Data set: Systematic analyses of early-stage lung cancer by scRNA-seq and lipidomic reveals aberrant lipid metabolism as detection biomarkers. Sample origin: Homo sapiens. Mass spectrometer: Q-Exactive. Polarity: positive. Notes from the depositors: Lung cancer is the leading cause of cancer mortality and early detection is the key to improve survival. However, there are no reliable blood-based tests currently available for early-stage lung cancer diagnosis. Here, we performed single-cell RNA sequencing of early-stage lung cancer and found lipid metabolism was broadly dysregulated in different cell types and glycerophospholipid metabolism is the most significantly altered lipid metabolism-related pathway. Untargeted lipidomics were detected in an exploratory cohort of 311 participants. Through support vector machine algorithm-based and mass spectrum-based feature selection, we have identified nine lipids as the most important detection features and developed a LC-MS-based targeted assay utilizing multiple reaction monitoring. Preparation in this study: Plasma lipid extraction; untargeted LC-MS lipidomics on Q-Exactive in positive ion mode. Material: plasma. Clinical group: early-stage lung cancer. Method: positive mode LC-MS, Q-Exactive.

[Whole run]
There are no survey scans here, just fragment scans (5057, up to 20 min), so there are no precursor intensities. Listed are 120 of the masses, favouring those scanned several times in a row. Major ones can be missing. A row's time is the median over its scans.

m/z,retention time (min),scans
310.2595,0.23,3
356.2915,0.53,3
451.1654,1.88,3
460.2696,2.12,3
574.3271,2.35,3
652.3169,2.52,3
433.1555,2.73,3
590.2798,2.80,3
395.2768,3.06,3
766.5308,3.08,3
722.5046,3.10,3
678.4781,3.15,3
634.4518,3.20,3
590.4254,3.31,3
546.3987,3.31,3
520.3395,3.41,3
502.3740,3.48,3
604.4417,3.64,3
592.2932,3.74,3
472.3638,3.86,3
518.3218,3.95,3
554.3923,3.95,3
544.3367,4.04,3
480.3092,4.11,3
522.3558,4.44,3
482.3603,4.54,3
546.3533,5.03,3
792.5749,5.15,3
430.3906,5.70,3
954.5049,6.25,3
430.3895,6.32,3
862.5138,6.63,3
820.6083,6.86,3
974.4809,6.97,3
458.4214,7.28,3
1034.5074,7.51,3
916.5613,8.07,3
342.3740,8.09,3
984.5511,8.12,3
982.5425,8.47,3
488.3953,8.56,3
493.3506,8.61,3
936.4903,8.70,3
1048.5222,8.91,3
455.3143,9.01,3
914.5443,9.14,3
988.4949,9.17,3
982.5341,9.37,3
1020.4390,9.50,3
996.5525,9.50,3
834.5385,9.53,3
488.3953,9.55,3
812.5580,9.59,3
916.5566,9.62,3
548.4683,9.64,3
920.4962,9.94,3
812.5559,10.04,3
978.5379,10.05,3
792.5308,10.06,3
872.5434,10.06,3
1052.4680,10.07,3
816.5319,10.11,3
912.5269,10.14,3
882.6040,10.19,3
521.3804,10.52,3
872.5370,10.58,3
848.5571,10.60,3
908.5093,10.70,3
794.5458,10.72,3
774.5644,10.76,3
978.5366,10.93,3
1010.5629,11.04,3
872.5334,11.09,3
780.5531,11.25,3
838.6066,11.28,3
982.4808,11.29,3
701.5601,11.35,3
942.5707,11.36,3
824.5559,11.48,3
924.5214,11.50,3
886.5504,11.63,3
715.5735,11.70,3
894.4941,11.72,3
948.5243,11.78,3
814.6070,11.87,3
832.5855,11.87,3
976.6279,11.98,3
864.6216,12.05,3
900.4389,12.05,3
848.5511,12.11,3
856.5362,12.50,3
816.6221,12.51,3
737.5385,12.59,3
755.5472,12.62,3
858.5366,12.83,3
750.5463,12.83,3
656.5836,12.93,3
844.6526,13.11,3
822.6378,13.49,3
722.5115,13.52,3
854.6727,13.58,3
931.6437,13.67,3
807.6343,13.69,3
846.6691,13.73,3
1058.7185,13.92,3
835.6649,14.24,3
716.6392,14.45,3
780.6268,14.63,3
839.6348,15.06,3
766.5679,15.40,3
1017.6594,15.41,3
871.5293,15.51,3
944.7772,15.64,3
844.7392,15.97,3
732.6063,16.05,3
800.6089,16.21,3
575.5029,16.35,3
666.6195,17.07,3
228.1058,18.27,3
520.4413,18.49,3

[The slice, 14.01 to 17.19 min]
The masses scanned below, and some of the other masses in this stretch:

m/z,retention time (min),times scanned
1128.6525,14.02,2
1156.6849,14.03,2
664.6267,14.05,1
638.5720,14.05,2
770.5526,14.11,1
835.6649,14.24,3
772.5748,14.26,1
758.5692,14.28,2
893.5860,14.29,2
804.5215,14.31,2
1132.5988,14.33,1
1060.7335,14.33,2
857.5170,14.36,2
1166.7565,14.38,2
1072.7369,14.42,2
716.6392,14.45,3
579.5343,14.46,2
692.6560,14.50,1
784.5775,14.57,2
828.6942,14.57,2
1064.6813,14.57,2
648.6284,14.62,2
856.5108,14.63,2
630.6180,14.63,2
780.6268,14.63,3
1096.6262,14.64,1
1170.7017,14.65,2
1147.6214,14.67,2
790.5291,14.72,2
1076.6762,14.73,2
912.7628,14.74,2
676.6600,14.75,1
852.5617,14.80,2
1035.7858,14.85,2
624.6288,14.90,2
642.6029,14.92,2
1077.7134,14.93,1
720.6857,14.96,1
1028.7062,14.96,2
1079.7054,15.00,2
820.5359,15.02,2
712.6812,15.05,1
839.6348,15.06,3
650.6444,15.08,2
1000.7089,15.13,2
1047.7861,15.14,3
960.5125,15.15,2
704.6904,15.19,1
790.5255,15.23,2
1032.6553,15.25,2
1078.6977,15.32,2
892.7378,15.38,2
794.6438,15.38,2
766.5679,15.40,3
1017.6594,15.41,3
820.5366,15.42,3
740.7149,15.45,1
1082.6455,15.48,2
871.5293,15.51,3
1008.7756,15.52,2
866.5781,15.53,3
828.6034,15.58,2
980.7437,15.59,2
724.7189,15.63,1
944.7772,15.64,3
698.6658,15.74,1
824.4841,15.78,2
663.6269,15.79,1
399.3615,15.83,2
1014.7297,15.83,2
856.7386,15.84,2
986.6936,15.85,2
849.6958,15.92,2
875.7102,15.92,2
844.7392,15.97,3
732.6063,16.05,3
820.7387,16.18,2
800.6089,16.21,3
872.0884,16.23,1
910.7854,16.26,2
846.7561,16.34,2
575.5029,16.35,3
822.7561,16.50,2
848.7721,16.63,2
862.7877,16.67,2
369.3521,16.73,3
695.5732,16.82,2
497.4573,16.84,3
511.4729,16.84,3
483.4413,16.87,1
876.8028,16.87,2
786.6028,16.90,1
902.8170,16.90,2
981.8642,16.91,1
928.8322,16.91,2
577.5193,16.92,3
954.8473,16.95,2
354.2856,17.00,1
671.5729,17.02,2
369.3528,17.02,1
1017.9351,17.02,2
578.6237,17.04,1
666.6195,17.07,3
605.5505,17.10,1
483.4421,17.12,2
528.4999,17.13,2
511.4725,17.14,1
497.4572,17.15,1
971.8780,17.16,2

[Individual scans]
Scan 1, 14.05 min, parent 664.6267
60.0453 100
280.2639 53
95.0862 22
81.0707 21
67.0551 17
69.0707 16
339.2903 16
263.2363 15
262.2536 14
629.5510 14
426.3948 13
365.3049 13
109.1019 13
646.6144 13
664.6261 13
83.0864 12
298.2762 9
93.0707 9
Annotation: Tentatively the lipid Cer 42:2;O3 (C42H81NO4, [M+H]+). (p = 0.54).
Annotated peaks:
- 60.0453 = C2H6NO+
- 67.0551 = C5H7+
- 69.0707 = C5H9+
- 81.0707 = C6H9+
- 83.0864 = C6H11+
- 93.0707 = C7H9+
- 95.0862 = C7H11+
- 109.1019 = C8H13+
- 262.2536 = C18H32N+
- 280.2639 = C18H34NO+
- 298.2762 = C18H36NO2+
- 339.2903 = C21H39O3+
- 365.3049 = C23H41O3+
- 426.3948 = C26H52NO3+
- 646.6144 = C42H80NO3+ (H2O lost)
- 664.6261 = C42H82NO4+ (precursor)

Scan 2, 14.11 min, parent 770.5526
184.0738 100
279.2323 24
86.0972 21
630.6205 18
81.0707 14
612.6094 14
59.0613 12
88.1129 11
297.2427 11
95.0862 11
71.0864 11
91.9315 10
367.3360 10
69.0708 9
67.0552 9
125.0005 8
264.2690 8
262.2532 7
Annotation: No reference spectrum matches. Formula: undetermined. Small ions: 95.0862 C7H11+, 88.1129 C5H14N+, 86.0972 C5H12N+, 81.0707 C6H9+, 71.0864 C5H11+, 69.0708 C5H9+, 67.0552 C5H7+, 59.0613 C2H7N2+.

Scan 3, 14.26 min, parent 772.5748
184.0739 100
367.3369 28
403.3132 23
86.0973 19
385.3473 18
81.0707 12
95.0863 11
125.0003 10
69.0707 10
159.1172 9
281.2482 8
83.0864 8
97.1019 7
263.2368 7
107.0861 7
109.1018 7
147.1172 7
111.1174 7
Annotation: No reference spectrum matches. Formula: undetermined. Small ions: 159.1172 C12H15+, 147.1172 C11H15+, 111.1174 C8H15+, 109.1018 C8H13+, 107.0861 C8H11+, 97.1019 C7H13+, 95.0863 C7H11+, 86.0973 C5H12N+, 83.0864 C6H11+, 81.0707 C6H9+, 69.0707 C5H9+.

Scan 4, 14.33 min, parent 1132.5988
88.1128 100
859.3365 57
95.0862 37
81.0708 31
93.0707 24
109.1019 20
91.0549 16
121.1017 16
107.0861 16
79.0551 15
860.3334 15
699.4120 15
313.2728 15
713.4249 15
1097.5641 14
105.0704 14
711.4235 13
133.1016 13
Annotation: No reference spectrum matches. Formula: undetermined. Precursor loses H2O + NH3 to 1097.5641. Small ions: 133.1016 C10H13+, 121.1017 C9H13+, 109.1019 C8H13+, 107.0861 C8H11+, 105.0704 C8H9+, 95.0862 C7H11+, 93.0707 C7H9+, 91.0549 C7H7+, 88.1128 C5H14N+, 81.0708 C6H9+, 79.0551 C6H7+.

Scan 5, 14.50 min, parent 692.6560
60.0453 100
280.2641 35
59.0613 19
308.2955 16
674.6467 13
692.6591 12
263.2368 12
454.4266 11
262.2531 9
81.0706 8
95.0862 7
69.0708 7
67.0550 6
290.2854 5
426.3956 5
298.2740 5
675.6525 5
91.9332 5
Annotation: Likely the lipid Cer 44:1;O4 (C44H87NO5, [M+H-H2O]+). (p = 0.84).
Annotated peaks:
- 60.0453 = C2H6NO+
- 67.0550 = C5H7+
- 69.0708 = C5H9+
- 81.0706 = C6H9+
- 95.0862 = C7H11+
- 262.2531 = C18H32N+
- 263.2368 = C18H31O+
- 280.2641 = C18H34NO+
- 290.2854 = C20H36N+
- 298.2740 = C18H36NO2+
- 308.2955 = C20H38NO+
- 426.3956 = C26H52NO3+
- 454.4266 = C28H56NO3+
- 674.6467 = C44H84NO3+ (H2O lost)
- 692.6591 = C44H86NO4+ (precursor)

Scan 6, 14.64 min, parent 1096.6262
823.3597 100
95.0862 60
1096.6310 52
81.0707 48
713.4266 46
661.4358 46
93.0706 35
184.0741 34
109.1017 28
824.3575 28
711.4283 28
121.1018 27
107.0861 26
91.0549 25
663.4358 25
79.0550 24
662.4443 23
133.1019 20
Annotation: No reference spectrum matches. Formula: undetermined. Small ions: 133.1019 C10H13+, 121.1018 C9H13+, 109.1017 C8H13+, 107.0861 C8H11+, 95.0862 C7H11+, 93.0706 C7H9+, 91.0549 C7H7+, 81.0707 C6H9+, 79.0550 C6H7+.

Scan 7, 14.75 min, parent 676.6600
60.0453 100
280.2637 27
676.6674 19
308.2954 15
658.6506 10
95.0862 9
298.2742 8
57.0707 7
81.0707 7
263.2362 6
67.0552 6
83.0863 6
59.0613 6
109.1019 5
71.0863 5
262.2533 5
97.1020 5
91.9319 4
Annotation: Ion formula probably C44H86NO3+. (p = 0.66).
Annotated peaks:
- 57.0707 = C4H9+
- 60.0453 = C2H6NO+
- 67.0552 = C5H7+
- 71.0863 = C5H11+
- 81.0707 = C6H9+
- 83.0863 = C6H11+
- 95.0862 = C7H11+
- 97.1020 = C7H13+
- 109.1019 = C8H13+
- 262.2533 = C18H32N+
- 280.2637 = C18H34NO+
- 298.2742 = C18H36NO2+
- 308.2954 = C20H38NO+
- 658.6506 = C44H84NO2+ (H2O lost)
- 676.6674 = C44H86NO3+ (precursor)

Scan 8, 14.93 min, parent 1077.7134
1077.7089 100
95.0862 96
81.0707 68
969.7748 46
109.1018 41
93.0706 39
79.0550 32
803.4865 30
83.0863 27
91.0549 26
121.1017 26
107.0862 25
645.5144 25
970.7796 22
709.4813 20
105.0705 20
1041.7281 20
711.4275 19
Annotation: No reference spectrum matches. Formula: undetermined. Small ions: 121.1017 C9H13+, 109.1018 C8H13+, 107.0862 C8H11+, 105.0705 C8H9+, 95.0862 C7H11+, 93.0706 C7H9+, 91.0549 C7H7+, 83.0863 C6H11+, 81.0707 C6H9+, 79.0550 C6H7+.

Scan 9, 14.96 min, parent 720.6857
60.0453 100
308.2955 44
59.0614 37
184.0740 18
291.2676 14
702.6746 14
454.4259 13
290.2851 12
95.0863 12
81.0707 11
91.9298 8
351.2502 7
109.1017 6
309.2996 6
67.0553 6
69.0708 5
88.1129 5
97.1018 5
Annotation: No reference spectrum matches. Formula: undetermined. Small ions: 109.1017 C8H13+, 97.1018 C7H13+, 95.0863 C7H11+, 88.1129 C5H14N+, 81.0707 C6H9+, 69.0708 C5H9+, 67.0553 C5H7+, 60.0453 C2H6NO+, 59.0614 C2H7N2+.

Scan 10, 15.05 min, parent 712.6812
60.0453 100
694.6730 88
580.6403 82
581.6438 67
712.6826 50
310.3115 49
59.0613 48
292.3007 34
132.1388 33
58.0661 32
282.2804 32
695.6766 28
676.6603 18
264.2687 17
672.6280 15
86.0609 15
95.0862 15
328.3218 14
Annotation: C44H90NO5+; most likely C44H89NO5 as [M+H]+. No structure assigned. (p = 0.87). Class: Sphingolipids.
Annotated peaks:
- 58.0661 = C3H8N+
- 60.0453 = C2H6NO+
- 86.0609 = C4H8NO+
- 95.0862 = C7H11+
- 132.1388 = C7H18NO+
- 264.2687 = C18H34N+
- 282.2804 = C18H36NO+
- 292.3007 = C20H38N+
- 310.3115 = C20H40NO+
- 328.3218 = C20H42NO2+
- 580.6403 = C39H82NO+
- 676.6603 = C44H86NO3+ (2 H2O lost)
- 694.6730 = C44H88NO4+ (H2O lost)
- 712.6826 = C44H90NO5+ (precursor)

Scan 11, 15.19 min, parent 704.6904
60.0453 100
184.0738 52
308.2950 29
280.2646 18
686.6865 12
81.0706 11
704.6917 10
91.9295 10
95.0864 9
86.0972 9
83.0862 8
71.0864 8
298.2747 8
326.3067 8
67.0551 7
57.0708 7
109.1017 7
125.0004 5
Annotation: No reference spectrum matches. Formula: undetermined. Precursor loses H2O to 686.6865. Small ions: 109.1017 C8H13+, 95.0864 C7H11+, 86.0972 C5H12N+, 83.0862 C6H11+, 81.0706 C6H9+, 71.0864 C5H11+, 67.0551 C5H7+, 60.0453 C2H6NO+, 57.0708 C4H9+.

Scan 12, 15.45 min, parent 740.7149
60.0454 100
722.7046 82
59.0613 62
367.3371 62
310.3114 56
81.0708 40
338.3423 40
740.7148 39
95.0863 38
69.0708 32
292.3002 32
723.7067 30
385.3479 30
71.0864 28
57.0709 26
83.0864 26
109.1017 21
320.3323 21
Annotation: Ion formula probably C46H94NO5+. (p = 0.58).
Annotated peaks:
- 57.0709 = C4H9+
- 69.0708 = C5H9+
- 71.0864 = C5H11+
- 81.0708 = C6H9+
- 83.0864 = C6H11+
- 95.0863 = C7H11+
- 109.1017 = C8H13+
- 292.3002 = C20H38N+
- 310.3114 = C20H40NO+
- 320.3323 = C22H42N+
- 338.3423 = C22H44NO+
- 367.3371 = C27H43+
- 385.3479 = C27H45O+
- 722.7046 = C46H92NO4+ (H2O lost)
- 740.7148 = C46H94NO5+ (precursor)

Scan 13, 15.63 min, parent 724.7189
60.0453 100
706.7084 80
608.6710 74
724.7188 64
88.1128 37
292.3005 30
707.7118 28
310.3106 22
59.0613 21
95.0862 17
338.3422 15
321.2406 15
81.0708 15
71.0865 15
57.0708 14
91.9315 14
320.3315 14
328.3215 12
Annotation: Likely the lipid Cer 46:0;O3 (C46H93NO4, [M+H]+). (p = 0.74).
Annotated peaks:
- 57.0708 = C4H9+
- 60.0453 = C2H6NO+
- 71.0865 = C5H11+
- 81.0708 = C6H9+
- 88.1128 = C5H14N+
- 95.0862 = C7H11+
- 292.3005 = C20H38N+
- 310.3106 = C20H40NO+
- 320.3315 = C22H42N+
- 328.3215 = C20H42NO2+
- 338.3422 = C22H44NO+
- 608.6710 = C41H86NO+
- 706.7084 = C46H92NO3+ (H2O lost)
- 724.7188 = C46H94NO4+ (precursor)

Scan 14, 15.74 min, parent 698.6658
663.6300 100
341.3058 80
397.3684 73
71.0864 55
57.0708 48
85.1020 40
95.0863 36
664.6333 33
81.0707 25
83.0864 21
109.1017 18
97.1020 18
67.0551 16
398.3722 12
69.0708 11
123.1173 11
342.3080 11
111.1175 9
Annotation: [M+NH4]+ of DG 18:0_22:0, C43H84O5 (rule-based lipid annotation). The spectrum gives chain length, not branching or attachment site.
Annotated peaks:
- 57.0708 = C4H9+
- 67.0551 = C5H7+
- 69.0708 = C5H9+
- 71.0864 = C5H11+
- 81.0707 = C6H9+
- 83.0864 = C6H11+
- 85.1020 = C6H13+
- 95.0863 = C7H11+
- 97.1020 = C7H13+
- 109.1017 = C8H13+
- 111.1175 = C8H15+
- 123.1173 = C9H15+
- 341.3058 = C21H41O3+
- 397.3684 = C25H49O3+
- 663.6300 = C43H83O4+ (H2O + NH3 lost)

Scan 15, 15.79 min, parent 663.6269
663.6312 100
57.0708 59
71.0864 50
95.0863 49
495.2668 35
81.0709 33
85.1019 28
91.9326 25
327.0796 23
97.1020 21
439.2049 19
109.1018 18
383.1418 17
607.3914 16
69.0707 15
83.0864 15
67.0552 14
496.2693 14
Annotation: Appears at about the same time as scan 14, and together they fit one molecule, C43H84O5, as [M+NH4]+ there and [M+H-H2O]+ here. That would make the ion C43H83O4+.
Annotated peaks:
- 57.0708 = C4H9+
- 67.0552 = C5H7+
- 69.0707 = C5H9+
- 71.0864 = C5H11+
- 81.0709 = C6H9+
- 83.0864 = C6H11+
- 85.1019 = C6H13+
- 95.0863 = C7H11+
- 97.1020 = C7H13+
- 109.1018 = C8H13+
- 663.6312 = C43H83O4+ (precursor)

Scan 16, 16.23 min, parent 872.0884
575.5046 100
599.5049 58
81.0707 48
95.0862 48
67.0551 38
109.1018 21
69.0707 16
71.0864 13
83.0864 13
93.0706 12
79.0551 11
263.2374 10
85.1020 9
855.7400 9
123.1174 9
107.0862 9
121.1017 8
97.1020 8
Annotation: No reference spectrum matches. Formula: undetermined. Small ions: 123.1174 C9H15+, 121.1017 C9H13+, 109.1018 C8H13+, 107.0862 C8H11+, 97.1020 C7H13+, 95.0862 C7H11+, 93.0706 C7H9+, 85.1020 C6H13+, 83.0864 C6H11+, 81.0707 C6H9+, 79.0551 C6H7+, 71.0864 C5H11+, 69.0707 C5H9+, 67.0551 C5H7+.

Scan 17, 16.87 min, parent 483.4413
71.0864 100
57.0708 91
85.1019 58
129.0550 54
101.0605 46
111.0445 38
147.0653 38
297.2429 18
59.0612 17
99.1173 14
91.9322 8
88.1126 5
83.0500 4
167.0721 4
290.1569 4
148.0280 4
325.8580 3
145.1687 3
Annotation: C30H59O4+; most likely C30H58O4 as [M+H]+. No structure assigned. (p = 0.98). Class: Fatty Acyls.
Structure candidates for C30H58O4 [M+H]+, most likely first:
- bis(10-methylundecyl) hexanedioate, CC(C)CCCCCCCCCOC(=O)CCCCC(=O)OCCCCCCCCCC(C)C (0.24)
- didodecyl hexanedioate, CCCCCCCCCCCCOC(=O)CCCCC(=O)OCCCCCCCCCCCC (0.09)
- bis(2-ethyldecyl) hexanedioate, CCCCCCCCC(CC)COC(=O)CCCCC(=O)OCC(CC)CCCCCCCC (0.05)
- bis(2-butyloctyl) hexanedioate, CCCCCCC(CCCC)COC(=O)CCCCC(=O)OCC(CCCC)CCCCCC (0.04)
- not listed (0.58)
Annotated peaks:
- 57.0708 = C4H9+
- 71.0864 = C5H11+
- 83.0500 = C5H7O+
- 85.1019 = C6H13+
- 99.1173 = C7H15+
- 101.0605 = C5H9O2+
- 111.0445 = C6H7O2+
- 129.0550 = C6H9O3+
- 147.0653 = C6H11O4+
- 297.2429 = C18H33O3+

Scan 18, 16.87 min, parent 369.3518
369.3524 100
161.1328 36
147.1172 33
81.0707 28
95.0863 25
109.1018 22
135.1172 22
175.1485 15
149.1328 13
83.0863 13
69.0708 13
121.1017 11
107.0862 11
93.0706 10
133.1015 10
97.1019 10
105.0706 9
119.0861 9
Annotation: Ion formula C27H45+; adduct and structure open. Possibly formed in the source. (p = 1.00).
Annotated peaks:
- 69.0708 = C5H9+
- 81.0707 = C6H9+
- 83.0863 = C6H11+
- 93.0706 = C7H9+
- 95.0863 = C7H11+
- 97.1019 = C7H13+
- 105.0706 = C8H9+
- 107.0862 = C8H11+
- 109.1018 = C8H13+
- 119.0861 = C9H11+
- 121.1017 = C9H13+
- 133.1015 = C10H13+
- 135.1172 = C10H15+
- 147.1172 = C11H15+
- 149.1328 = C11H17+
- 161.1328 = C12H17+
- 175.1485 = C13H19+
- 369.3524 = C27H45+ (precursor)

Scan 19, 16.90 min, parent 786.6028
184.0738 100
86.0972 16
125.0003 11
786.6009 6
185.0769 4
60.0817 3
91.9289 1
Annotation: PC 36:2, C44H84NO8P, [M+H]+; phosphatidylcholine by its class-specific fragments.
Annotated peaks:
- 86.0972 = C5H12N+
- 125.0003 = C2H6O4P+
- 786.6009 = C44H85NO8P+ (precursor)

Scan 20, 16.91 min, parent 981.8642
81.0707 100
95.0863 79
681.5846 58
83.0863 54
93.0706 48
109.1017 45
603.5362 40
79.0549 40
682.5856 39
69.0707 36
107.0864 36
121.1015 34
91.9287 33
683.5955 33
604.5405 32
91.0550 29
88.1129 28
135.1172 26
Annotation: Ion formula C63H114NO6+; adduct and structure open. The selected precursor is its M+1 isotope peak. (p = 0.97)

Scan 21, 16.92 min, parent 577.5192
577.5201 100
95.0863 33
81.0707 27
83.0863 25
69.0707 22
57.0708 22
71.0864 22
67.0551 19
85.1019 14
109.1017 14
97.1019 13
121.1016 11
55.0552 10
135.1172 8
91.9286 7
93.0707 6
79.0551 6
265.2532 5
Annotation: Ion formula C37H69O4+; adduct and structure open. (p = 1.00). Class: Glycerolipids.
Annotated peaks:
- 55.0552 = C4H7+
- 57.0708 = C4H9+
- 67.0551 = C5H7+
- 69.0707 = C5H9+
- 71.0864 = C5H11+
- 79.0551 = C6H7+
- 81.0707 = C6H9+
- 83.0863 = C6H11+
- 85.1019 = C6H13+
- 93.0707 = C7H9+
- 95.0863 = C7H11+
- 97.1019 = C7H13+
- 109.1017 = C8H13+
- 121.1016 = C9H13+
- 135.1172 = C10H15+
- 265.2532 = C18H33O+
- 577.5201 = C37H69O4+ (precursor)

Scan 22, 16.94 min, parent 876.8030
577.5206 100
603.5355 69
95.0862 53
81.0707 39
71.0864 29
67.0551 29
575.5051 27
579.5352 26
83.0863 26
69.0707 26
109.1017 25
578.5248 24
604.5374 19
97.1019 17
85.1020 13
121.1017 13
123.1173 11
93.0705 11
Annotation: Level 3: TG 52:2 | C55H102O6 | [M+NH4]+.
Annotated peaks:
- 67.0551 = C5H7+
- 69.0707 = C5H9+
- 71.0864 = C5H11+
- 81.0707 = C6H9+
- 83.0863 = C6H11+
- 85.1020 = C6H13+
- 93.0705 = C7H9+
- 95.0862 = C7H11+
- 97.1019 = C7H13+
- 109.1017 = C8H13+
- 121.1017 = C9H13+
- 123.1173 = C9H15+
- 575.5051 = C37H67O4+
- 577.5206 = C37H69O4+
- 579.5352 = C37H71O4+
- 603.5355 = C39H71O4+

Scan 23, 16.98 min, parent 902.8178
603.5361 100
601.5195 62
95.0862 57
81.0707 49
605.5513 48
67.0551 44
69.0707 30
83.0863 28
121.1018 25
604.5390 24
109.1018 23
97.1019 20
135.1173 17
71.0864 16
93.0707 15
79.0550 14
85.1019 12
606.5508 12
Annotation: Lipid: TG 54:3 (C57H104O6, [M+NH4]+). Sum composition; the individual chains are not resolved.
Annotated peaks:
- 67.0551 = C5H7+
- 69.0707 = C5H9+
- 71.0864 = C5H11+
- 79.0550 = C6H7+
- 81.0707 = C6H9+
- 83.0863 = C6H11+
- 85.1019 = C6H13+
- 93.0707 = C7H9+
- 95.0862 = C7H11+
- 97.1019 = C7H13+
- 109.1018 = C8H13+
- 121.1018 = C9H13+
- 135.1173 = C10H15+
- 601.5195 = C39H69O4+
- 603.5361 = C39H71O4+
- 605.5513 = C39H73O4+
- 606.5508 = C38H72NO4+

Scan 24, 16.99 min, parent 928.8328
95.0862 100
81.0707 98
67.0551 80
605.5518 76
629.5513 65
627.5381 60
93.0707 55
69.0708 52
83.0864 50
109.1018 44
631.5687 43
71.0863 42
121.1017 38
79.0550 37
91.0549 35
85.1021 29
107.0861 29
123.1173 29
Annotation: Level 3: TG 56:4 | C59H106O6 | [M+NH4]+.
Annotated peaks:
- 67.0551 = C5H7+
- 69.0708 = C5H9+
- 71.0863 = C5H11+
- 79.0550 = C6H7+
- 81.0707 = C6H9+
- 83.0864 = C6H11+
- 85.1021 = C6H13+
- 91.0549 = C7H7+
- 93.0707 = C7H9+
- 95.0862 = C7H11+
- 107.0861 = C8H11+
- 109.1018 = C8H13+
- 121.1017 = C9H13+
- 123.1173 = C9H15+
- 605.5518 = C39H73O4+
- 627.5381 = C41H71O4+
- 629.5513 = C41H73O4+
- 631.5687 = C41H75O4+

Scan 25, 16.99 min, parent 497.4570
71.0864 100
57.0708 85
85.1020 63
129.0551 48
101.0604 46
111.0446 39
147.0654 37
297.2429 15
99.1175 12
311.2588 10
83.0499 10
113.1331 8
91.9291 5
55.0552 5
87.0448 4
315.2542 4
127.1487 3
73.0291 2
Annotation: Ion formula C31H61O4+; adduct and structure open. (p = 0.99). Class: Fatty Acyls.
Annotated peaks:
- 55.0552 = C4H7+
- 57.0708 = C4H9+
- 71.0864 = C5H11+
- 83.0499 = C5H7O+
- 85.1020 = C6H13+
- 87.0448 = C4H7O2+
- 99.1175 = C7H15+
- 101.0604 = C5H9O2+
- 111.0446 = C6H7O2+
- 113.1331 = C8H17+
- 129.0551 = C6H9O3+
- 147.0654 = C6H11O4+
- 297.2429 = C18H33O3+
- 311.2588 = C19H35O3+
- 315.2542 = C18H35O4+

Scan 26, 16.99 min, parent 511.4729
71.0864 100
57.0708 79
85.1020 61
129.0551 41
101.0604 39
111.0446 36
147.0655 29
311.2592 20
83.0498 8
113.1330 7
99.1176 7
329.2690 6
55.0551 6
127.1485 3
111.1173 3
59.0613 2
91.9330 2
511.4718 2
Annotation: Ion formula C32H63O4+; adduct and structure open. (p = 0.98).
Annotated peaks:
- 55.0551 = C4H7+
- 57.0708 = C4H9+
- 71.0864 = C5H11+
- 83.0498 = C5H7O+
- 85.1020 = C6H13+
- 99.1176 = C7H15+
- 101.0604 = C5H9O2+
- 111.0446 = C6H7O2+
- 113.1330 = C8H17+
- 129.0551 = C6H9O3+
- 147.0655 = C6H11O4+
- 311.2592 = C19H35O3+
- 329.2690 = C19H37O4+
- 511.4718 = C32H63O4+ (precursor)

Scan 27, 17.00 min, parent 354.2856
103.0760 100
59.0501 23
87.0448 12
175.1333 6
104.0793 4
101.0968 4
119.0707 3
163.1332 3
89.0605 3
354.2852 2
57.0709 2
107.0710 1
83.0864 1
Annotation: C17H40NO6+; most likely C17H36O6 as [M+NH4]+. No structure assigned. (p = 0.95).
Structure candidates for C17H36O6 [M+NH4]+, most likely first:
- CCCCOCCOCCOCOCCOCCOCCCC (0.42)
- not listed (0.58)
Annotated peaks:
- 59.0501 = C3H7O+
- 87.0448 = C4H7O2+
- 103.0760 = C5H11O2+
- 175.1333 = C9H19O3+
- 354.2852 = C17H40NO6+ (precursor)

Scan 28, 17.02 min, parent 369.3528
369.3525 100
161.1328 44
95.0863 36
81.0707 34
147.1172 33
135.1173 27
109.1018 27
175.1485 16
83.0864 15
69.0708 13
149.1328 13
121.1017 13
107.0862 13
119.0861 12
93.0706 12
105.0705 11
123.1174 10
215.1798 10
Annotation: Ion formula C27H45+; adduct and structure open. Possibly formed in the source. (p = 1.00).
Annotated peaks:
- 69.0708 = C5H9+
- 81.0707 = C6H9+
- 83.0864 = C6H11+
- 93.0706 = C7H9+
- 95.0863 = C7H11+
- 105.0705 = C8H9+
- 107.0862 = C8H11+
- 109.1018 = C8H13+
- 119.0861 = C9H11+
- 121.1017 = C9H13+
- 123.1174 = C9H15+
- 135.1173 = C10H15+
- 147.1172 = C11H15+
- 149.1328 = C11H17+
- 161.1328 = C12H17+
- 175.1485 = C13H19+
- 215.1798 = C16H23+
- 369.3525 = C27H45+ (precursor)

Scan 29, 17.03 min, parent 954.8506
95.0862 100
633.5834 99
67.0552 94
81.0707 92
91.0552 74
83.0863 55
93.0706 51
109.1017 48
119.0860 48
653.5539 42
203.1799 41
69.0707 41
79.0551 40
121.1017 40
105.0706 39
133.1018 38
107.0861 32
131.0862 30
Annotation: Ion formula C61H112NO6+; adduct and structure open. (p = 0.99).
Annotated peaks:
- 67.0552 = C5H7+
- 69.0707 = C5H9+
- 79.0551 = C6H7+
- 81.0707 = C6H9+
- 83.0863 = C6H11+
- 91.0552 = C7H7+
- 93.0706 = C7H9+
- 95.0862 = C7H11+
- 105.0706 = C8H9+
- 107.0861 = C8H11+
- 109.1017 = C8H13+
- 119.0860 = C9H11+
- 121.1017 = C9H13+
- 131.0862 = C10H11+
- 133.1018 = C10H13+
- 203.1799 = C15H23+
- 633.5834 = C41H77O4+
- 653.5539 = C43H73O4+

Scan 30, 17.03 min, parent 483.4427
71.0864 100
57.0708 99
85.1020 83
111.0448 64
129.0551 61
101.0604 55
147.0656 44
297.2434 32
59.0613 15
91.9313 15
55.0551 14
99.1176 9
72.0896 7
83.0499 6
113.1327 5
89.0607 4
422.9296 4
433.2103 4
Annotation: C30H59O4+; most likely C30H58O4 as [M+H]+. No structure assigned. (p = 0.98).
Structure candidates for C30H58O4 [M+H]+, most likely first:
- bis(10-methylundecyl) hexanedioate, CC(C)CCCCCCCCCOC(=O)CCCCC(=O)OCCCCCCCCCC(C)C (0.24)
- didodecyl hexanedioate, CCCCCCCCCCCCOC(=O)CCCCC(=O)OCCCCCCCCCCCC (0.09)
- bis(2-ethyldecyl) hexanedioate, CCCCCCCCC(CC)COC(=O)CCCCC(=O)OCC(CC)CCCCCCCC (0.05)
- bis(2-butyloctyl) hexanedioate, CCCCCCC(CCCC)COC(=O)CCCCC(=O)OCC(CCCC)CCCCCC (0.04)
- not listed (0.58)
Annotated peaks:
- 55.0551 = C4H7+
- 57.0708 = C4H9+
- 71.0864 = C5H11+
- 83.0499 = C5H7O+
- 85.1020 = C6H13+
- 99.1176 = C7H15+
- 101.0604 = C5H9O2+
- 111.0448 = C6H7O2+
- 113.1327 = C8H17+
- 129.0551 = C6H9O3+
- 147.0656 = C6H11O4+
- 297.2434 = C18H33O3+

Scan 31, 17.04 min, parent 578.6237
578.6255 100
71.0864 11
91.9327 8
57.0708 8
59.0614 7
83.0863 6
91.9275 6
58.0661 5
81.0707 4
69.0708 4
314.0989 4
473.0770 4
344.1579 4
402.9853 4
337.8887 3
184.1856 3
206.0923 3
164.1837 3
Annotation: Ion formula probably C39H80NO+.

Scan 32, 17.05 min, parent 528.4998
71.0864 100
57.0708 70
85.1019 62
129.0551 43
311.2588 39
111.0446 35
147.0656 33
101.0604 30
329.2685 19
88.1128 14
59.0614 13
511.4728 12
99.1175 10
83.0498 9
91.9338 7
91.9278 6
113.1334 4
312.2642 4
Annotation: Ion formula C32H66NO4+; adduct and structure open. (p = 0.95). Class: Fatty Acyls.
Annotated peaks:
- 57.0708 = C4H9+
- 71.0864 = C5H11+
- 83.0498 = C5H7O+
- 85.1019 = C6H13+
- 99.1175 = C7H15+
- 101.0604 = C5H9O2+
- 111.0446 = C6H7O2+
- 129.0551 = C6H9O3+
- 147.0656 = C6H11O4+
- 329.2685 = C19H37O4+
- 511.4728 = C32H63O4+ (NH3 lost)

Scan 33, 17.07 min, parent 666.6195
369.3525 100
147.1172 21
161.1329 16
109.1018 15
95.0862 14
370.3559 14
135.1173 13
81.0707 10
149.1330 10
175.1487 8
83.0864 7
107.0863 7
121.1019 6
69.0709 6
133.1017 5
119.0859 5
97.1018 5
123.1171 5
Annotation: CE 18:2, C45H76O2, [M+NH4]+; cholesteryl ester by its class-specific fragments. The chain is known only by its carbons and double bonds.
Annotated peaks:
- 69.0709 = C5H9+
- 81.0707 = C6H9+
- 83.0864 = C6H11+
- 95.0862 = C7H11+
- 97.1018 = C7H13+
- 107.0863 = C8H11+
- 109.1018 = C8H13+
- 119.0859 = C9H11+
- 121.1019 = C9H13+
- 123.1171 = C9H15+
- 133.1017 = C10H13+
- 135.1173 = C10H15+
- 147.1172 = C11H15+
- 149.1330 = C11H17+
- 161.1329 = C12H17+
- 175.1487 = C13H19+
- 369.3525 = C27H45+

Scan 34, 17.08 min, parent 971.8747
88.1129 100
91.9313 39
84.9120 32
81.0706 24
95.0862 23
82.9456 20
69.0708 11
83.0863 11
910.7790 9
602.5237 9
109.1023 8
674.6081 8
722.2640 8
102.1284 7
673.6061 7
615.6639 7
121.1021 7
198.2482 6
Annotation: Ion formula C61H115N2O6+; adduct and structure open. Another ion of the same compound would help confirm this. (p = 0.96).
Annotated peaks:
- 69.0708 = C5H9+
- 81.0706 = C6H9+
- 83.0863 = C6H11+
- 88.1129 = C5H14N+
- 95.0862 = C7H11+
- 102.1284 = C6H16N+
- 109.1023 = C8H13+
- 121.1021 = C9H13+
- 674.6081 = C43H80NO4+

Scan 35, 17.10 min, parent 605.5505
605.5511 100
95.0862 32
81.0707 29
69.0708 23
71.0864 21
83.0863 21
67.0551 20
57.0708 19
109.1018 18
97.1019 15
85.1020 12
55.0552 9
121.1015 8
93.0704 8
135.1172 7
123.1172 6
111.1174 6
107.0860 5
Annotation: C39H73O4+; most likely C39H74O5 as [M+H-H2O]+. No structure assigned. (p = 0.96).
Annotated peaks:
- 55.0552 = C4H7+
- 57.0708 = C4H9+
- 67.0551 = C5H7+
- 69.0708 = C5H9+
- 71.0864 = C5H11+
- 81.0707 = C6H9+
- 83.0863 = C6H11+
- 85.1020 = C6H13+
- 93.0704 = C7H9+
- 95.0862 = C7H11+
- 97.1019 = C7H13+
- 107.0860 = C8H11+
- 109.1018 = C8H13+
- 111.1174 = C8H15+
- 121.1015 = C9H13+
- 123.1172 = C9H15+
- 135.1172 = C10H15+
- 605.5511 = C39H73O4+ (precursor)

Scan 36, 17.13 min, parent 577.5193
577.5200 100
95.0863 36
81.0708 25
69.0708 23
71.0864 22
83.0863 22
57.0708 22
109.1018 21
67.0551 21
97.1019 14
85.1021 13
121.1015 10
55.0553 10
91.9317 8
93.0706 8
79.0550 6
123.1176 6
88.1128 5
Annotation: Ion formula C37H69O4+; adduct and structure open. (p = 1.00).
Annotated peaks:
- 55.0553 = C4H7+
- 57.0708 = C4H9+
- 67.0551 = C5H7+
- 69.0708 = C5H9+
- 71.0864 = C5H11+
- 79.0550 = C6H7+
- 81.0708 = C6H9+
- 83.0863 = C6H11+
- 85.1021 = C6H13+
- 93.0706 = C7H9+
- 95.0863 = C7H11+
- 97.1019 = C7H13+
- 109.1018 = C8H13+
- 121.1015 = C9H13+
- 123.1176 = C9H15+
- 577.5200 = C37H69O4+ (precursor)

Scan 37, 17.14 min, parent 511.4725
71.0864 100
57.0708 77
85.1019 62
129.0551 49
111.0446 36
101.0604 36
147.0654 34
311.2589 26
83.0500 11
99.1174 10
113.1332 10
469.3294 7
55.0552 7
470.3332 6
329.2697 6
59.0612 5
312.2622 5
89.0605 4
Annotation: Ion formula C32H63O4+; adduct and structure open. (p = 0.99).
Annotated peaks:
- 55.0552 = C4H7+
- 57.0708 = C4H9+
- 71.0864 = C5H11+
- 83.0500 = C5H7O+
- 85.1019 = C6H13+
- 99.1174 = C7H15+
- 101.0604 = C5H9O2+
- 111.0446 = C6H7O2+
- 113.1332 = C8H17+
- 129.0551 = C6H9O3+
- 147.0654 = C6H11O4+
- 311.2589 = C19H35O3+
- 329.2697 = C19H37O4+

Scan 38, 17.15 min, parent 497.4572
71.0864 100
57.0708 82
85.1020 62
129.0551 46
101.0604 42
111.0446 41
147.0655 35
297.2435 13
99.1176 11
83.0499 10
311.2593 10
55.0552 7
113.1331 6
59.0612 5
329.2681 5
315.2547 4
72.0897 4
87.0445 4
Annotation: Ion formula C31H61O4+; adduct and structure open. (p = 0.98).
Annotated peaks:
- 55.0552 = C4H7+
- 57.0708 = C4H9+
- 71.0864 = C5H11+
- 83.0499 = C5H7O+
- 85.1020 = C6H13+
- 99.1176 = C7H15+
- 101.0604 = C5H9O2+
- 111.0446 = C6H7O2+
- 113.1331 = C8H17+
- 129.0551 = C6H9O3+
- 147.0655 = C6H11O4+
- 297.2435 = C18H33O3+
- 311.2593 = C19H35O3+
- 315.2547 = C18H35O4+

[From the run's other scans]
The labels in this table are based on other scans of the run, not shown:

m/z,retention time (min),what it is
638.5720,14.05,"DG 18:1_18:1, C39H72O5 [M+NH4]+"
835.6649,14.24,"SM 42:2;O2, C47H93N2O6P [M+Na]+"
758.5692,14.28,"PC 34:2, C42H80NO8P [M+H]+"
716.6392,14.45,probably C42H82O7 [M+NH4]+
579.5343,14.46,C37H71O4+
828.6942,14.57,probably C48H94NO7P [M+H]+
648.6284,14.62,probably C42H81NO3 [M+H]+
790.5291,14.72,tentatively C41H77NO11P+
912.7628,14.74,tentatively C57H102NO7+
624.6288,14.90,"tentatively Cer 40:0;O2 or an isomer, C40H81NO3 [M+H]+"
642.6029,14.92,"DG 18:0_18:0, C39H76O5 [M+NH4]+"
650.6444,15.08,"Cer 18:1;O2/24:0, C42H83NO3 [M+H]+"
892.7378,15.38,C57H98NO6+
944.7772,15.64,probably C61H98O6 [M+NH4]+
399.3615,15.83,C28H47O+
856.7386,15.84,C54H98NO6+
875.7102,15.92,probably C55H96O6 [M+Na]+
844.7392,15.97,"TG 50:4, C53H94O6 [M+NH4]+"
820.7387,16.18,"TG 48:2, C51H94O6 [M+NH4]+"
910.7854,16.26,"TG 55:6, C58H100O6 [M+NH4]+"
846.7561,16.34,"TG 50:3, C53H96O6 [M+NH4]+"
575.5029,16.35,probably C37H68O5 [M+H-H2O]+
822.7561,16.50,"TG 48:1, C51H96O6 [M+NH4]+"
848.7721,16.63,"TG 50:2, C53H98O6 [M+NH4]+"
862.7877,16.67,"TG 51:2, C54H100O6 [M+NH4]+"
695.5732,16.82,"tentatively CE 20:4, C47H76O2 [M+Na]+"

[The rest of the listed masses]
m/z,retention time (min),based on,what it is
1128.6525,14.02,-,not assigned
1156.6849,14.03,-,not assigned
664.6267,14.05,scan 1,"tentatively Cer 42:2;O3, C42H81NO4 [M+H]+"
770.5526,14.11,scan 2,not assigned
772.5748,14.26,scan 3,not assigned
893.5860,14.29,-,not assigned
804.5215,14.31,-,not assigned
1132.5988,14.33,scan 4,not assigned
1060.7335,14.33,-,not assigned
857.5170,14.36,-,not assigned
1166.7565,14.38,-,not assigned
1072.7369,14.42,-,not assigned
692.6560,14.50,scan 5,"likely Cer 44:1;O4, C44H87NO5 [M+H-H2O]+"
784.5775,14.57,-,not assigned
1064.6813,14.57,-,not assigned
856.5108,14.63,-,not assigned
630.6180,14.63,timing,probably [M+H-H2O]+ of the molecule that gives 648.6284 (C42H81NO3)
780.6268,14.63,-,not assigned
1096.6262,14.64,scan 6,not assigned
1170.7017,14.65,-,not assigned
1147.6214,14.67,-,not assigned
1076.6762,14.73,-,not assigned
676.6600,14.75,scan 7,tentatively C44H86NO3+
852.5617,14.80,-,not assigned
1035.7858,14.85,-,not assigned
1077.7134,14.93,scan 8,not assigned
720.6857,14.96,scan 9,not assigned
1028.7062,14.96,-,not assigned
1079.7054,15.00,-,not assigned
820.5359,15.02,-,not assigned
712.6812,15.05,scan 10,probably C44H89NO5 [M+H]+
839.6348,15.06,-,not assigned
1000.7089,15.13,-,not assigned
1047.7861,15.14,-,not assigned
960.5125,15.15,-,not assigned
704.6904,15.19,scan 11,not assigned
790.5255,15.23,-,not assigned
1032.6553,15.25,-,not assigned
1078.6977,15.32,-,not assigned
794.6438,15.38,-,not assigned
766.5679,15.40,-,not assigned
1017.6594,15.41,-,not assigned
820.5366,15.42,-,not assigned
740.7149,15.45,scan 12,tentatively C46H94NO5+
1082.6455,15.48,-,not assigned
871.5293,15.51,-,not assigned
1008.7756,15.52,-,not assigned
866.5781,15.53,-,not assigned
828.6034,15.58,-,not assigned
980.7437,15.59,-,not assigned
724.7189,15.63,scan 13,"likely Cer 46:0;O3, C46H93NO4 [M+H]+"
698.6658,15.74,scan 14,"DG 18:0_22:0, C43H84O5 [M+NH4]+"
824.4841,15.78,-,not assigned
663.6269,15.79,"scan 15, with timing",probably [M+H-H2O]+ of the molecule that gives 698.6658 (DG 18:0_22:0)
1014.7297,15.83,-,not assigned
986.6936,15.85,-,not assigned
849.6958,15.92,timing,probably [M+Na]+ of the molecule that gives 844.7392 (TG 50:4)
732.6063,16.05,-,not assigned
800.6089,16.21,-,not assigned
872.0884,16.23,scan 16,not assigned
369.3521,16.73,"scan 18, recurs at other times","C27H45+ (perhaps background, or a peak's tail)"
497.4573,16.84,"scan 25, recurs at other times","C31H61O4+ (perhaps background, or a peak's tail)"
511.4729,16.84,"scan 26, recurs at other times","C32H63O4+ (perhaps background, or a peak's tail)"
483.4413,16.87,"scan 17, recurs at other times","probably C30H58O4 [M+H]+ (perhaps background, or a peak's tail)"
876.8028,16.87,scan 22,"TG 52:2, C55H102O6 [M+NH4]+"
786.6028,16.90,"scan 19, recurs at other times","PC 36:2, C44H84NO8P [M+H]+ (perhaps background, or a peak's tail)"
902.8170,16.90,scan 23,"TG 54:3, C57H104O6 [M+NH4]+"
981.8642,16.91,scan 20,perhaps an isotope peak of C63H114NO6+
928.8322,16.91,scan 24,"TG 56:4, C59H106O6 [M+NH4]+"
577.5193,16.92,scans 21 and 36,C37H69O4+
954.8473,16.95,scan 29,C61H112NO6+
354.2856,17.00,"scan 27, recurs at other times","probably C17H36O6 [M+NH4]+ (perhaps background, or a peak's tail)"
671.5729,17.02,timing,probably [M+Na]+ of the molecule that gives 666.6195 (CE 18:2)
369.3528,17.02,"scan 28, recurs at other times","C27H45+ (perhaps background, or a peak's tail)"
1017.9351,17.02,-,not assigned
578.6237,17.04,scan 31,tentatively C39H80NO+
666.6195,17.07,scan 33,"CE 18:2, C45H76O2 [M+NH4]+"
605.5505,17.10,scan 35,probably C39H74O5 [M+H-H2O]+
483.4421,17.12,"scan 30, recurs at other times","probably C30H58O4 [M+H]+ (perhaps background, or a peak's tail)"
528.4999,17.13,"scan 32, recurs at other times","C32H66NO4+ (perhaps background, or a peak's tail)"
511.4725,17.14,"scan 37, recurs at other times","C32H63O4+ (perhaps background, or a peak's tail)"
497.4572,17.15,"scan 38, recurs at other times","C31H61O4+ (perhaps background, or a peak's tail)"
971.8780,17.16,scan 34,probably C61H115N2O6+

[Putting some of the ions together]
- At 14.62 min, 2 masses probably come from one molecule, C42H81NO3: 648.6284 [M+H]+ and 630.6180 [M+H-H2O]+.
- At 15.74 min, 2 masses probably come from one molecule, DG 18:0_22:0 (C43H84O5): 698.6658 [M+NH4]+ and 663.6269 [M+H-H2O]+.
- At 15.97 min, 2 masses probably come from one molecule, TG 50:4 (C53H94O6): 844.7392 [M+NH4]+ and 849.6958 [M+Na]+.
- At 17.07 min, 2 masses probably come from one molecule, CE 18:2 (C45H76O2): 666.6195 [M+NH4]+ and 671.5729 [M+Na]+.